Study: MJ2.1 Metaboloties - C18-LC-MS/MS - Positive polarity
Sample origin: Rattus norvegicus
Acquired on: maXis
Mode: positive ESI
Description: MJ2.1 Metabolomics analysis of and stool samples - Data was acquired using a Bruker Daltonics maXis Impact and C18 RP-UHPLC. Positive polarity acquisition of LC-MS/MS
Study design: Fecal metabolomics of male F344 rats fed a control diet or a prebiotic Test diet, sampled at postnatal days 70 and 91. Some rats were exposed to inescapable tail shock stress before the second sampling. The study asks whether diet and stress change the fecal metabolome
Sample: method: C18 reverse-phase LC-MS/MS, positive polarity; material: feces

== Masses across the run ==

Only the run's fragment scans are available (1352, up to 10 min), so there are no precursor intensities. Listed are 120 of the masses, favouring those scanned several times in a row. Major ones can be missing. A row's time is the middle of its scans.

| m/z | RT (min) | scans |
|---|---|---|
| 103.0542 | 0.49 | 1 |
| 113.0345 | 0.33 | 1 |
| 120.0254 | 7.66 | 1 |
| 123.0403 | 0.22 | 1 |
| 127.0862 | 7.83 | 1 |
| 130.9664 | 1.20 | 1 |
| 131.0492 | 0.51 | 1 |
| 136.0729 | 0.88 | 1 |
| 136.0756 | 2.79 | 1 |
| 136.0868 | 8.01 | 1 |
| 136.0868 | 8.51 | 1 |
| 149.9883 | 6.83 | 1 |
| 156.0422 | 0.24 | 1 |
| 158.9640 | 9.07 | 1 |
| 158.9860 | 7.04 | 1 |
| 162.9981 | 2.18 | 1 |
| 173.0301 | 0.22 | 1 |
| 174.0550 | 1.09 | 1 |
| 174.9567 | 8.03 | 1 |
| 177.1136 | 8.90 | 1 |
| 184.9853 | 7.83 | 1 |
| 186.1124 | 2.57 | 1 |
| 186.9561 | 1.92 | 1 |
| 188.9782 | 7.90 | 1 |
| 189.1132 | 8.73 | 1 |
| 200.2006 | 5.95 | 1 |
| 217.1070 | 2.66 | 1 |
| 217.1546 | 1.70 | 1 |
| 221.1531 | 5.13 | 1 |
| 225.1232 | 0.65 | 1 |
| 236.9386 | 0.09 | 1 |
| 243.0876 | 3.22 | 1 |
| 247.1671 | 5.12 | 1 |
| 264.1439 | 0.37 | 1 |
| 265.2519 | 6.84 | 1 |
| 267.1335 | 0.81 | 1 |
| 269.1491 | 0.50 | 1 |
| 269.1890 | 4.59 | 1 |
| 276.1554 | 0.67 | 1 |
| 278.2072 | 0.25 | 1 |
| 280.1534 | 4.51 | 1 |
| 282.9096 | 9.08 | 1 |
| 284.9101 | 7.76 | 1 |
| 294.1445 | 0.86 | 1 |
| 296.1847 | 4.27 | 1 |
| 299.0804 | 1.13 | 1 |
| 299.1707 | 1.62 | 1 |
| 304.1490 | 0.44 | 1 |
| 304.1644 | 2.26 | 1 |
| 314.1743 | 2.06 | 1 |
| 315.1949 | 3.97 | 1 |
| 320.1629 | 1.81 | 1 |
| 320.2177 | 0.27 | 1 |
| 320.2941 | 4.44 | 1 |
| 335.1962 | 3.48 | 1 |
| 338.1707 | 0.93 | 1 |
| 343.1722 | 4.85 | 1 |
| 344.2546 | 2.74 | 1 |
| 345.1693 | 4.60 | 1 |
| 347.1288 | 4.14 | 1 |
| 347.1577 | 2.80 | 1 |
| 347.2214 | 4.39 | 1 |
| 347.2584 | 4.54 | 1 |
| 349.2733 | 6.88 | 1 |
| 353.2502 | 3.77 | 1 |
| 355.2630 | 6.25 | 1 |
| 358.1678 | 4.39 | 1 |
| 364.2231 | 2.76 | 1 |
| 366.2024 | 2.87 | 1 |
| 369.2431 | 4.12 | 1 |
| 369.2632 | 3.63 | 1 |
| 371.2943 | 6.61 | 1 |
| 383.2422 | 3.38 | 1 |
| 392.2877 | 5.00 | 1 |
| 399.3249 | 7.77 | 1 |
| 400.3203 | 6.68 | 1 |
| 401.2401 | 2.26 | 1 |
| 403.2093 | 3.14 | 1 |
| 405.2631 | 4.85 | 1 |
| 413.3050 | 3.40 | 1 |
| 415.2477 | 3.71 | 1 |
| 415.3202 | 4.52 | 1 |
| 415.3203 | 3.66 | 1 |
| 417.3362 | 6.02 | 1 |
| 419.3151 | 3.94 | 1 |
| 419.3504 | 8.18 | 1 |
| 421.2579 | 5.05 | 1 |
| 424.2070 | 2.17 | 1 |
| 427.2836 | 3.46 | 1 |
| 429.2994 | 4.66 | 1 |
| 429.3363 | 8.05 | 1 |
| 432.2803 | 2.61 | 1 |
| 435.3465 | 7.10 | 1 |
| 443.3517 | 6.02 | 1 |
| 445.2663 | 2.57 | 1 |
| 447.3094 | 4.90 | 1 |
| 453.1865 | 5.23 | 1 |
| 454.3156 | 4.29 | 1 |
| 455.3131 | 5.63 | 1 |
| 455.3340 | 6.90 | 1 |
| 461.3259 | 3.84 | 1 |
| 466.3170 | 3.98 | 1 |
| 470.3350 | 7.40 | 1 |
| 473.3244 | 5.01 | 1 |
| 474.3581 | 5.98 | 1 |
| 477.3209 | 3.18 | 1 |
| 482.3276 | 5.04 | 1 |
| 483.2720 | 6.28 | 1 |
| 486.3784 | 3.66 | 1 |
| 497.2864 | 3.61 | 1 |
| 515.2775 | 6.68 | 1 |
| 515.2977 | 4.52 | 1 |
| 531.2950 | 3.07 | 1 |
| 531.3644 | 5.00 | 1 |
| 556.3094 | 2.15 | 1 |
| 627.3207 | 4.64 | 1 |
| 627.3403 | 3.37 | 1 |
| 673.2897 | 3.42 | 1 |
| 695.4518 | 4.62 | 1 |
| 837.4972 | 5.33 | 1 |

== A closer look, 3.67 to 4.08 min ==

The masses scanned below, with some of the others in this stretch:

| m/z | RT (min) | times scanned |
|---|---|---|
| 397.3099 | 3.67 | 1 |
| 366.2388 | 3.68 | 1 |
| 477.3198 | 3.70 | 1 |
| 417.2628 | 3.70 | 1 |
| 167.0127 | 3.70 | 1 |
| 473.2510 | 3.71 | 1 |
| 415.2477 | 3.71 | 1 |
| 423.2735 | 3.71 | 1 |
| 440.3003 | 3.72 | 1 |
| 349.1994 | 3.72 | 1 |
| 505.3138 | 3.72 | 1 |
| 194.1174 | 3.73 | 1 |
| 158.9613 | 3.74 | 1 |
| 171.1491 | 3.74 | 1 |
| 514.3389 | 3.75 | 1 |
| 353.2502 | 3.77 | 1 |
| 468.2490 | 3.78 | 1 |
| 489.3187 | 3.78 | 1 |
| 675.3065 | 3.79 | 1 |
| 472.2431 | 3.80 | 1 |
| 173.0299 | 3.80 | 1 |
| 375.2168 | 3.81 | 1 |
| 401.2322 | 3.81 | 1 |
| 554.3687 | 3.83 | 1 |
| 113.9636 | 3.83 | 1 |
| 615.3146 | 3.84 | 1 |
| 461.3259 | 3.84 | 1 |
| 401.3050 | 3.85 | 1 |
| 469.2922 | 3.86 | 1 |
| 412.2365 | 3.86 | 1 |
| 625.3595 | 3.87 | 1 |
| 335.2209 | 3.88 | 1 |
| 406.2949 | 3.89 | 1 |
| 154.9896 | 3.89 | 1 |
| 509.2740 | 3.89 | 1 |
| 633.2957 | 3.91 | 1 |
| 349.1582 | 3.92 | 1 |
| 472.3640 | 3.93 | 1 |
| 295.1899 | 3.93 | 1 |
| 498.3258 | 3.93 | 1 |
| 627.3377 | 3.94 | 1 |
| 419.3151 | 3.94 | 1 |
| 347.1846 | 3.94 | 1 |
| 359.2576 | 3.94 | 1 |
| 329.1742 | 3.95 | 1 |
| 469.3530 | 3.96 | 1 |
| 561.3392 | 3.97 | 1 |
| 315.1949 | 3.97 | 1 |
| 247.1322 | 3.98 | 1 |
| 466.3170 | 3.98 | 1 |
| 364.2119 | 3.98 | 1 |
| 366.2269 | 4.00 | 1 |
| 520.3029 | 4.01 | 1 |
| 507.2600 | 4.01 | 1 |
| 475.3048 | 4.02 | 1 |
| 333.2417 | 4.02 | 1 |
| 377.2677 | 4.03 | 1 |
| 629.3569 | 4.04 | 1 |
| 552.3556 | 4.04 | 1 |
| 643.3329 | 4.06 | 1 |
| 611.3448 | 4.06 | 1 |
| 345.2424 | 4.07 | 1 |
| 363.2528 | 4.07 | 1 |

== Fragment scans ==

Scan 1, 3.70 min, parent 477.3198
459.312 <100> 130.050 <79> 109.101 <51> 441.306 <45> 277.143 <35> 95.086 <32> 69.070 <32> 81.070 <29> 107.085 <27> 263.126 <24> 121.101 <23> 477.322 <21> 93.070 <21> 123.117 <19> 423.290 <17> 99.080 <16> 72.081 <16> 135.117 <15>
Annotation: Ion formula probably C28H45O6+. A better scan would help confirm this. Estimated probability 0.76.
Assigned peaks: 69.070: C5H9+; 81.070: C6H9+; 93.070: C7H9+; 95.086: C7H11+; 99.080: C6H11O+; 107.085: C8H11+; 109.101: C8H13+; 121.101: C9H13+; 123.117: C9H15+; 135.117: C10H15+; 277.143: C16H21O4+; 423.290: C28H39O3+; 459.312: C28H43O5+; 477.322: C28H45O6+ (precursor)
Candidates for C28H44O6 [M+H]+, with the chance of each: 0.13 CC(C)C(C)C1OC1C(C)(O)C1CCC2(O)C3=CC(=O)C4CC(O)C(O)CC4(C)C3CCC12C; 0.87 something else

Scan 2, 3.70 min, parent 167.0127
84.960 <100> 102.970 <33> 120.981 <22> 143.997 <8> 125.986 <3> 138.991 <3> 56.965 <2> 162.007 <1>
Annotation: Reads as inorganic or metal-containing ion. Estimated probability 0.80.

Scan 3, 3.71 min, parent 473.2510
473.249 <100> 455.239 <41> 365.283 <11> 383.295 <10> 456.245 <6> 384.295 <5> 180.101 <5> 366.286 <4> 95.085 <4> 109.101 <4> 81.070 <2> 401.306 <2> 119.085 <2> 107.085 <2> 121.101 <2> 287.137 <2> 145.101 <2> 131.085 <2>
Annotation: Likely formula C25H38O7 ([M+Na]+, ion C25H38NaO7+). Estimated probability 0.80.
Assigned peaks: 81.070: C6H9+; 95.085: C7H11+; 107.085: C8H11+; 109.101: C8H13+; 119.085: C9H11+; 121.101: C9H13+; 455.239: C25H36NaO6+; 473.249: C25H38NaO7+ (precursor)

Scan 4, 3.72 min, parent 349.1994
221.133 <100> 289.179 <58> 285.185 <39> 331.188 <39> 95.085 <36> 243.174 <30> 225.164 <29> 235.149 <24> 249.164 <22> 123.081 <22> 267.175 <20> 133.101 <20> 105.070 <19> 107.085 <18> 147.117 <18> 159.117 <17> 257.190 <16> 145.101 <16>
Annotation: Likely formula C20H28O5 ([M+H]+, ion C20H29O5+). A better scan would help confirm this. Estimated probability 0.90.
Assigned peaks: 95.085: C7H11+; 105.070: C8H9+; 107.085: C8H11+; 123.081: C8H11O+; 133.101: C10H13+; 145.101: C11H13+; 147.117: C11H15+; 159.117: C12H15+; 221.133: C17H17+; 225.164: C17H21+; 235.149: C18H19+; 243.174: C17H23O+; 249.164: C19H21+; 257.190: C18H25O+; 267.175: C19H23O+; 285.185: C19H25O2+; 289.179: C18H25O3+

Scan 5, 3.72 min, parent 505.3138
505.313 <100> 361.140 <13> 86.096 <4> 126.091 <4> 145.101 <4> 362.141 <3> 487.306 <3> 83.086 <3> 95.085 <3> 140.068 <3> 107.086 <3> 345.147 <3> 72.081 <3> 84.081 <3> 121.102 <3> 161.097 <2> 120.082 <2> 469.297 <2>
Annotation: Low-mass fragments fit 145.101 C11H13+, 126.091 C7H12NO+, 121.102 C9H13+, 107.086 C8H11+, 95.085 C7H11+, 86.096 C5H12N+, 84.081 C5H10N+, 83.086 C6H11+, 72.081 C4H10N+. Possible markers: 86.096 (leucine or isoleucine immonium), 84.081 (lysine or pipecolate immonium).

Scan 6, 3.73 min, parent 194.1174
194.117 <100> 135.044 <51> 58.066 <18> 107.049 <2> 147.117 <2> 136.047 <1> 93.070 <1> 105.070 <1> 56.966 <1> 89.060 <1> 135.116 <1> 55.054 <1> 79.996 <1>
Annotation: Tentatively (4-carboxyphenyl)methyl-trimethylazanium, C[N+](C)(C)Cc1ccc(C(=O)O)cc1 (C11H16NO2, [M]+). Estimated probability 0.57.
Assigned peaks: 58.066: C3H8N+; 135.044: C8H7O2+; 194.117: C11H16NO2+ (precursor)
Candidates for C11H16NO2 [M]+, with the chance of each: 0.57 (4-carboxyphenyl)methyl-trimethylazanium, C[N+](C)(C)Cc1ccc(C(=O)O)cc1; 0.06 (3-carboxyphenyl)methyl-trimethylazanium, C[N+](C)(C)Cc1cccc(C(=O)O)c1; 0.37 something else

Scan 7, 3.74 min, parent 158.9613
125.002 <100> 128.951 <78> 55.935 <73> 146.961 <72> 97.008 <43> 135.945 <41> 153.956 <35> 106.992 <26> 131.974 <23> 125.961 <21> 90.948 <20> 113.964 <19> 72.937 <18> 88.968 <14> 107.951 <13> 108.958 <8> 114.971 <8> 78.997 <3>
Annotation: Reads as salt cluster ion. Estimated probability 0.80.

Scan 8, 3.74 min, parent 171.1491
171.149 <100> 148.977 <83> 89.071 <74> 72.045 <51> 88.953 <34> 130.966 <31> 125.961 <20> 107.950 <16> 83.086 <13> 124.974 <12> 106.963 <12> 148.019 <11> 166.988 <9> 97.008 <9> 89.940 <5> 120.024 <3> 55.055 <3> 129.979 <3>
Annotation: The ion is C9H19N2O+.

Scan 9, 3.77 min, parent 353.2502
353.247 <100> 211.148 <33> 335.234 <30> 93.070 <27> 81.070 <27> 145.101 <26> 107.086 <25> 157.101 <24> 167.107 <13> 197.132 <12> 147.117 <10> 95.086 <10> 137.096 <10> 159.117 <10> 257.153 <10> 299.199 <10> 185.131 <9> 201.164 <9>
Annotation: Low-mass fragments fit 147.117 C11H15+, 145.101 C11H13+, 107.086 C8H11+, 95.086 C7H11+, 93.070 C7H9+, 81.070 C6H9+.

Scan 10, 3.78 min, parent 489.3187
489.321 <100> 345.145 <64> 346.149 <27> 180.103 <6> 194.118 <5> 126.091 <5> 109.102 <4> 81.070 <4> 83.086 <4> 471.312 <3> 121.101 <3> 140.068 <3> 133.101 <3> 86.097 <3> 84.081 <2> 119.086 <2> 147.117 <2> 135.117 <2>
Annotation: Ion formula probably C27H46NaO6+. A better scan would help confirm this.

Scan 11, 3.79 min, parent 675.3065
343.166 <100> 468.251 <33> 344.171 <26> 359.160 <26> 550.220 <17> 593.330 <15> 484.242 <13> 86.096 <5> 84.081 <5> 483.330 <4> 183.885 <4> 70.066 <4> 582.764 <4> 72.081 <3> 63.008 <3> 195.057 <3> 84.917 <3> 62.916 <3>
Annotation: Candidate ion formulas, none certain: C37H47N4O4S2+ 0.10. Low-mass fragments fit 86.096 C5H12N+.

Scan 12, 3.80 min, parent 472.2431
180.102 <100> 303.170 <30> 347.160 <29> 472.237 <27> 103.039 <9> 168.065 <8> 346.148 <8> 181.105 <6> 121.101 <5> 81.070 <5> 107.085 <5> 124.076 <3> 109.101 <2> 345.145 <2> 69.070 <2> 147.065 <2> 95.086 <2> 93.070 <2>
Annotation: Ion formula probably C25H34N3O6+. This ion alone may not settle the call. Estimated probability 0.51.
Assigned peaks: 81.070: C6H9+; 103.039: C4H7O3+; 107.085: C8H11+; 121.101: C9H13+; 168.065: C8H10NO3+; 180.102: C10H14NO2+; 303.170: C17H23N2O3+; 347.160: C18H23N2O5+

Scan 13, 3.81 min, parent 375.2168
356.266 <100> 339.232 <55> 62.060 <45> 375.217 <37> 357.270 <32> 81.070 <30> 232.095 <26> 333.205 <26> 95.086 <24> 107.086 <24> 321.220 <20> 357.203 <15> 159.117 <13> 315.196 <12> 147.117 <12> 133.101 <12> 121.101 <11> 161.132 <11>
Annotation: Neutral losses: C2H2O to 333.205, C2H4O2 to 315.196. Low-mass fragments fit 161.132 C12H17+, 159.117 C12H15+, 147.117 C11H15+, 133.101 C10H13+, 121.101 C9H13+, 107.086 C8H11+, 95.086 C7H11+, 81.070 C6H9+, 62.060 C2H8NO+.

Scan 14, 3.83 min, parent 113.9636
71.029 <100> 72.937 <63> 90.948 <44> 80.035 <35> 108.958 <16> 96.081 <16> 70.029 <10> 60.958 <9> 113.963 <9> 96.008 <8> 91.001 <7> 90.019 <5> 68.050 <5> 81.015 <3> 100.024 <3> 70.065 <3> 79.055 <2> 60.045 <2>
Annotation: No confident match or formula.

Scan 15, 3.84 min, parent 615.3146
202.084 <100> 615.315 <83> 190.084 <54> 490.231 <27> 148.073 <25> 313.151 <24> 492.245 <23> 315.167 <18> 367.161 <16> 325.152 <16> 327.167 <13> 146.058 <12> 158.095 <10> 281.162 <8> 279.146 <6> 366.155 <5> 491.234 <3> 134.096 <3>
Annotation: Tentatively Urobilinogen, CCC1=C(C)C(Cc2[nH]c(Cc3[nH]c(CC4NC(=O)C(C)=C4CC)c(C)c3CCC(=O)O)c(CCC(=O)O)c2C)NC1=O (C33H44N4O6, [M+Na]+). Estimated probability 0.62. Likely class: Tetrapyrroles and derivatives.
Assigned peaks: 146.058: C7H9NNaO+; 148.073: C7H11NNaO+; 158.095: C9H13NNa+; 190.084: C9H13NNaO2+; 202.084: C10H13NNaO2+; 492.245: C26H35N3NaO5+; 615.315: C33H44N4NaO6+ (precursor)
Candidates for C33H44N4O6 [M+Na]+, with the chance of each: 0.62 Urobilinogen, CCC1=C(C)C(Cc2[nH]c(Cc3[nH]c(CC4NC(=O)C(C)=C4CC)c(C)c3CCC(=O)O)c(CCC(=O)O)c2C)NC1=O; 0.04 CCC1=C(C)C(Cc2[nH]c(Cc3[nH]c(CC4NC(=O)C(CC)=C4C)c(C)c3CCC(=O)O)c(CCC(=O)O)c2C)NC1=O; 0.34 something else

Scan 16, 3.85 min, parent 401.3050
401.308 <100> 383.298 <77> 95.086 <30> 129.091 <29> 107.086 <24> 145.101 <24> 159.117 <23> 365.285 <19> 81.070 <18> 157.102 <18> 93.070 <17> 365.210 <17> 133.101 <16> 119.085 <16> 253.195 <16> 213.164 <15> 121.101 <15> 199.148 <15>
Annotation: The ion is C26H41O3+. Estimated probability 1.00. Likely class: Steroids and steroid derivatives.
Assigned peaks: 81.070: C6H9+; 93.070: C7H9+; 95.086: C7H11+; 107.086: C8H11+; 119.085: C9H11+; 121.101: C9H13+; 129.091: C7H13O2+; 133.101: C10H13+; 145.101: C11H13+; 157.102: C12H13+; 159.117: C12H15+; 199.148: C15H19+; 213.164: C16H21+; 253.195: C19H25+; 365.285: C26H37O+; 401.308: C26H41O3+ (precursor)

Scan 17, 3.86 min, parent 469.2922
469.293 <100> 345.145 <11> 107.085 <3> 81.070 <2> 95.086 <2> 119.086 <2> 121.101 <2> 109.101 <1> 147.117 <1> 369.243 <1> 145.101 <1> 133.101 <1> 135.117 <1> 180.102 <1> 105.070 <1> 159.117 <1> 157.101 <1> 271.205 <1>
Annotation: The ion is C27H42NaO5+. This ion alone may not settle the call. Estimated probability 0.94.
Assigned peaks: 81.070: C6H9+; 95.086: C7H11+; 105.070: C8H9+; 107.085: C8H11+; 109.101: C8H13+; 119.086: C9H11+; 121.101: C9H13+; 133.101: C10H13+; 135.117: C10H15+; 145.101: C11H13+; 147.117: C11H15+; 157.101: C12H13+; 159.117: C12H15+; 271.205: C19H27O+; 369.243: C24H33O3+; 469.293: C27H42NaO5+ (precursor)

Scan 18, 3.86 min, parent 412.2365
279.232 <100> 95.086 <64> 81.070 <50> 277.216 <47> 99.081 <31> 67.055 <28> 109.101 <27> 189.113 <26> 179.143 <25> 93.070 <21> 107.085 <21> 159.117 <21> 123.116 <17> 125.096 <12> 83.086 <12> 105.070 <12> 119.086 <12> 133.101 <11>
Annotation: Likely formula C18H34O7S ([M+NH4]+, ion C18H38NO7S+). Estimated probability 0.83.
Assigned peaks: 67.055: C5H7+; 81.070: C6H9+; 83.086: C6H11+; 93.070: C7H9+; 95.086: C7H11+; 99.081: C6H11O+; 105.070: C8H9+; 107.085: C8H11+; 109.101: C8H13+; 119.086: C9H11+; 123.116: C9H15+; 125.096: C8H13O+; 133.101: C10H13+; 159.117: C12H15+; 179.143: C12H19O+; 189.113: C9H17O4+

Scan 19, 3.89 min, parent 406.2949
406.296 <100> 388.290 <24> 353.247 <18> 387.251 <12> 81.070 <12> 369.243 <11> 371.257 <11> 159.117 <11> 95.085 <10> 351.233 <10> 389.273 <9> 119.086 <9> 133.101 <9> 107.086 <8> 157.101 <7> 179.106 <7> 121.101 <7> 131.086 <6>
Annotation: Likely formula C24H36O4 ([M+NH4]+, ion C24H40NO4+). A better scan would help confirm this. Estimated probability 0.77.
Assigned peaks: 81.070: C6H9+; 95.085: C7H11+; 107.086: C8H11+; 119.086: C9H11+; 121.101: C9H13+; 131.086: C10H11+; 133.101: C10H13+; 157.101: C12H13+; 159.117: C12H15+; 179.106: C11H15O2+; 353.247: C24H33O2+; 371.257: C24H35O3+; 406.296: C24H40NO4+ (precursor)

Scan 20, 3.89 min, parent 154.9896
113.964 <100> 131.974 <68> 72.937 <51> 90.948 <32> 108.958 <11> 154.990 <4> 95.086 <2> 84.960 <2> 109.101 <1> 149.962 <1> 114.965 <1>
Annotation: Reads as inorganic or metal-containing ion. Estimated probability 0.80.

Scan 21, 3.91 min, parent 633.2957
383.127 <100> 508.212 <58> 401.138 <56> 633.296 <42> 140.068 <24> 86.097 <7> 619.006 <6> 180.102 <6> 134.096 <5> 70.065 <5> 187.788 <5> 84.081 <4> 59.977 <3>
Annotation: Low-mass fragments fit 134.096 C9H12N+, 86.097 C5H12N+.

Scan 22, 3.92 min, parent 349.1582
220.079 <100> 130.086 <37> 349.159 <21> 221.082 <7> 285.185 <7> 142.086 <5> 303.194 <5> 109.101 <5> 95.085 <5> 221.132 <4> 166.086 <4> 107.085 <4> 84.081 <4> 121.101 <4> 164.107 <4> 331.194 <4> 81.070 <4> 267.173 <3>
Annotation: Candidate ion formulas, none certain: C18H25N2O3S+ 0.77. The first would be C18H24N2O3S as [M+H]+. Under C18H25N2O3S+: assigned ions: 220.079 C12H14NOS+, 166.086 C9H12NO2+, 142.086 C7H12NO2+, 130.086 C6H12NO2+, 109.101 C8H13+, 107.085 C8H11+, 95.085 C7H11+, 84.081 C5H10N+.

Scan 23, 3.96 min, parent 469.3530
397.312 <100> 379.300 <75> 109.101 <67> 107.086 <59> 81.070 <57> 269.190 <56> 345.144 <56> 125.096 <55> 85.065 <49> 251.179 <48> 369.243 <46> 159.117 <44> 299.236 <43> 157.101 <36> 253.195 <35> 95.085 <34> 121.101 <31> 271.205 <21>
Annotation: Ion formula probably C27H49O6+. This ion alone may not settle the call. Estimated probability 0.63.
Assigned peaks: 81.070: C6H9+; 85.065: C5H9O+; 95.085: C7H11+; 107.086: C8H11+; 109.101: C8H13+; 121.101: C9H13+; 125.096: C8H13O+; 157.101: C12H13+; 159.117: C12H15+; 251.179: C19H23+; 253.195: C19H25+; 379.300: C27H39O+; 397.312: C27H41O2+

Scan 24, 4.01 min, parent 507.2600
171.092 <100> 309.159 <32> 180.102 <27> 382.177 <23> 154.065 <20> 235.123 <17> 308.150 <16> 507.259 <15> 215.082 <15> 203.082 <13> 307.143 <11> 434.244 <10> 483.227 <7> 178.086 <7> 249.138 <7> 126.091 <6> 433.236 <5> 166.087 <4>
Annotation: Ion formula probably C28H35N4O5+. Estimated probability 0.54.
Assigned peaks: 126.091: C7H12NO+; 154.065: C11H8N+; 166.087: C9H12NO2+; 171.092: C11H11N2+; 178.086: C10H12NO2+; 180.102: C10H14NO2+; 203.082: C11H11N2O2+; 215.082: C12H11N2O2+; 235.123: C16H15N2+; 249.138: C17H17N2+; 307.143: C19H19N2O2+; 308.150: C16H22NO5+; 309.159: C19H21N2O2+; 382.177: C21H24N3O4+; 434.244: C26H32N3O3+; 507.259: C28H35N4O5+ (precursor)

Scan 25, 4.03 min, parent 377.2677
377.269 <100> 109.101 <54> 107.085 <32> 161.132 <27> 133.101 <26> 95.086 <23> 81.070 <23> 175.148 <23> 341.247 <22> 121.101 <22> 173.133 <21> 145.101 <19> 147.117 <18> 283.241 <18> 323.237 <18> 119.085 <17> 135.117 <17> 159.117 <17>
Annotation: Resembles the [M+H]+ spectrum of Methyl Deoxycholate (COC(=O)CCC(C)C1CCC2C3CCC4CC(O)CCC4(C)C3CC(O)C12C, m/z 407.3156); the precursor differs by -C2H6. (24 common, 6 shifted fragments) That gives C23H36O4 ([M+H]+). The scaffold is a hypothesis.
Assigned peaks: 81.070: C6H9+; 95.086: C7H11+; 107.085: C8H11+; 109.101: C8H13+; 119.085: C9H11+; 121.101: C9H13+; 133.101: C10H13+; 135.117: C10H15+; 145.101: C11H13+; 147.117: C11H15+; 159.117: C12H15+; 161.132: C12H17+; 173.133: C13H17+; 175.148: C13H19+; 341.247: C23H33O2+; 377.269: C23H37O4+ (precursor)

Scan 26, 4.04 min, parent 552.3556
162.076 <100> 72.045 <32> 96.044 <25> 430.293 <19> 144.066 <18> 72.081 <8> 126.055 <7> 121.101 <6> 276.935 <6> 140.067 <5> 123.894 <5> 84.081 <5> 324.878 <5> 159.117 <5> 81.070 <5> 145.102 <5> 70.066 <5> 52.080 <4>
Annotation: Candidate ion formulas, none certain: C30H50NO8+ 0.10. Low-mass fragments fit 144.066 C6H10NO3+, 121.101 C9H13+, 72.081 C4H10N+, 72.045 C3H6NO+.

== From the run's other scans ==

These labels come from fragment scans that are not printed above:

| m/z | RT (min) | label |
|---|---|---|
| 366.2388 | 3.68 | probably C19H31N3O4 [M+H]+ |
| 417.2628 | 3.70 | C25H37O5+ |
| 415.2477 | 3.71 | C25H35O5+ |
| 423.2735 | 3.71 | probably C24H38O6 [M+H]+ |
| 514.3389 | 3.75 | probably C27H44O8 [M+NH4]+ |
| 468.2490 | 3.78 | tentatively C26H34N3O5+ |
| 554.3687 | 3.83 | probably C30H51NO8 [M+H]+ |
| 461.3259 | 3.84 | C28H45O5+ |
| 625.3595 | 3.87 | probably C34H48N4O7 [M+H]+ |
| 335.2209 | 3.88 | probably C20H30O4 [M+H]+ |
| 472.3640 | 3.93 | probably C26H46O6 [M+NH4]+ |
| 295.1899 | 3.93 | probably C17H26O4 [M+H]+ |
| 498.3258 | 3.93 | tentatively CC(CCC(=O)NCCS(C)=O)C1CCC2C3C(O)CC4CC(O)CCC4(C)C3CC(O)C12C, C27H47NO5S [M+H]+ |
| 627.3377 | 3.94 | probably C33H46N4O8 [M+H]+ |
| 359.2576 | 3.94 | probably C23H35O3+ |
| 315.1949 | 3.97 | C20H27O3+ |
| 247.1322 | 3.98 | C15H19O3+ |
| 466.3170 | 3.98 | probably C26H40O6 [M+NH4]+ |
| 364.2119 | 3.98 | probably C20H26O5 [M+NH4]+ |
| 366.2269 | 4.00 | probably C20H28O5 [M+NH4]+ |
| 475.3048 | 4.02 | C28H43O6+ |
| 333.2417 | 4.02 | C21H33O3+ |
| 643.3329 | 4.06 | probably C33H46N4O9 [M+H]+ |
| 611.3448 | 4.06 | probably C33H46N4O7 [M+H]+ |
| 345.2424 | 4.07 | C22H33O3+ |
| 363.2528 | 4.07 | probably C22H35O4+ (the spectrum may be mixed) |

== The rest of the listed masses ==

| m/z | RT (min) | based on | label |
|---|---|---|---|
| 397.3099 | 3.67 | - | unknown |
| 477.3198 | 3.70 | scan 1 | tentatively C28H45O6+ |
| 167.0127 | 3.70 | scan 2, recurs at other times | probably an inorganic or metal-containing ion (perhaps background, or a peak's tail) |
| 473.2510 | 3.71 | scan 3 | probably C25H38O7 [M+Na]+ |
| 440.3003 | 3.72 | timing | probably [M+NH4]+ of the molecule that gives 423.2735 (C24H38O6) |
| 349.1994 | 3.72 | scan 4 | probably C20H28O5 [M+H]+ |
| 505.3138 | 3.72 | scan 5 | unknown |
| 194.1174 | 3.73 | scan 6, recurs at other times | tentatively (4-carboxyphenyl)methyl-trimethylazanium, C11H16NO2 [M]+, usually a lab contaminant (perhaps background, or a peak's tail) |
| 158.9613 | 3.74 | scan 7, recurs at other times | probably a salt cluster ion (perhaps background, or a peak's tail) |
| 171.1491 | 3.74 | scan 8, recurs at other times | probably C9H19N2O+ (perhaps background, or a peak's tail) |
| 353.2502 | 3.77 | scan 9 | unknown |
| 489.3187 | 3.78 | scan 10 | tentatively C27H46NaO6+ |
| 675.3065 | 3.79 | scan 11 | unknown |
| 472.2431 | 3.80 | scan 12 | tentatively C25H34N3O6+ |
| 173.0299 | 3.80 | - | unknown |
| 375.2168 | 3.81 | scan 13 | unknown |
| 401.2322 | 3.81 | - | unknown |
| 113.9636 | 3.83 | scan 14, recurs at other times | unknown (perhaps background, or a peak's tail) |
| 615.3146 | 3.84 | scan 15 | tentatively Urobilinogen, C33H44N4O6 [M+Na]+ |
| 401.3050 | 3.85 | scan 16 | C26H41O3+ |
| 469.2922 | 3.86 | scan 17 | probably C27H42NaO5+ |
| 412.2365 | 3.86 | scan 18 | probably C18H34O7S [M+NH4]+ |
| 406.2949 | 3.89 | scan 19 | probably C24H36O4 [M+NH4]+ |
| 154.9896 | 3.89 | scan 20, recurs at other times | probably an inorganic or metal-containing ion (perhaps background, or a peak's tail) |
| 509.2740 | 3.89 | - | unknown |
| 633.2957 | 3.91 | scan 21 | unknown |
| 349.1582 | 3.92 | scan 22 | unknown |
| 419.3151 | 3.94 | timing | probably [M+H-2H2O]+ of the molecule that gives 472.3640 (C26H46O6) |
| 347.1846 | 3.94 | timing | probably [M+H]+ of the molecule that gives 364.2119 (C20H26O5) |
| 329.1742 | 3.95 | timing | probably [M+H-H2O]+ of the molecule that gives 364.2119 (C20H26O5) |
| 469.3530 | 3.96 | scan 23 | tentatively C27H49O6+ |
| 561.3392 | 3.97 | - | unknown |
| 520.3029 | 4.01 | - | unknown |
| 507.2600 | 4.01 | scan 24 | tentatively C28H35N4O5+ |
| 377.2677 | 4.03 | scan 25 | probably C23H36O4 [M+H]+ |
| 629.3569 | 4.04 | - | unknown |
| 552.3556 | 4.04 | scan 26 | unknown |

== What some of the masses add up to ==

- At 3.71 min, 2 masses probably come from one molecule, C24H38O6: 423.2735 [M+H]+ and 440.3003 [M+NH4]+.
- At 3.93 min, 2 masses probably come from one molecule, C26H46O6: 472.3640 [M+NH4]+ and 419.3151 [M+H-2H2O]+.
- At 3.98 min, 3 masses probably come from one molecule, C20H26O5: 364.2119 [M+NH4]+, 347.1846 [M+H]+ and 329.1742 [M+H-H2O]+.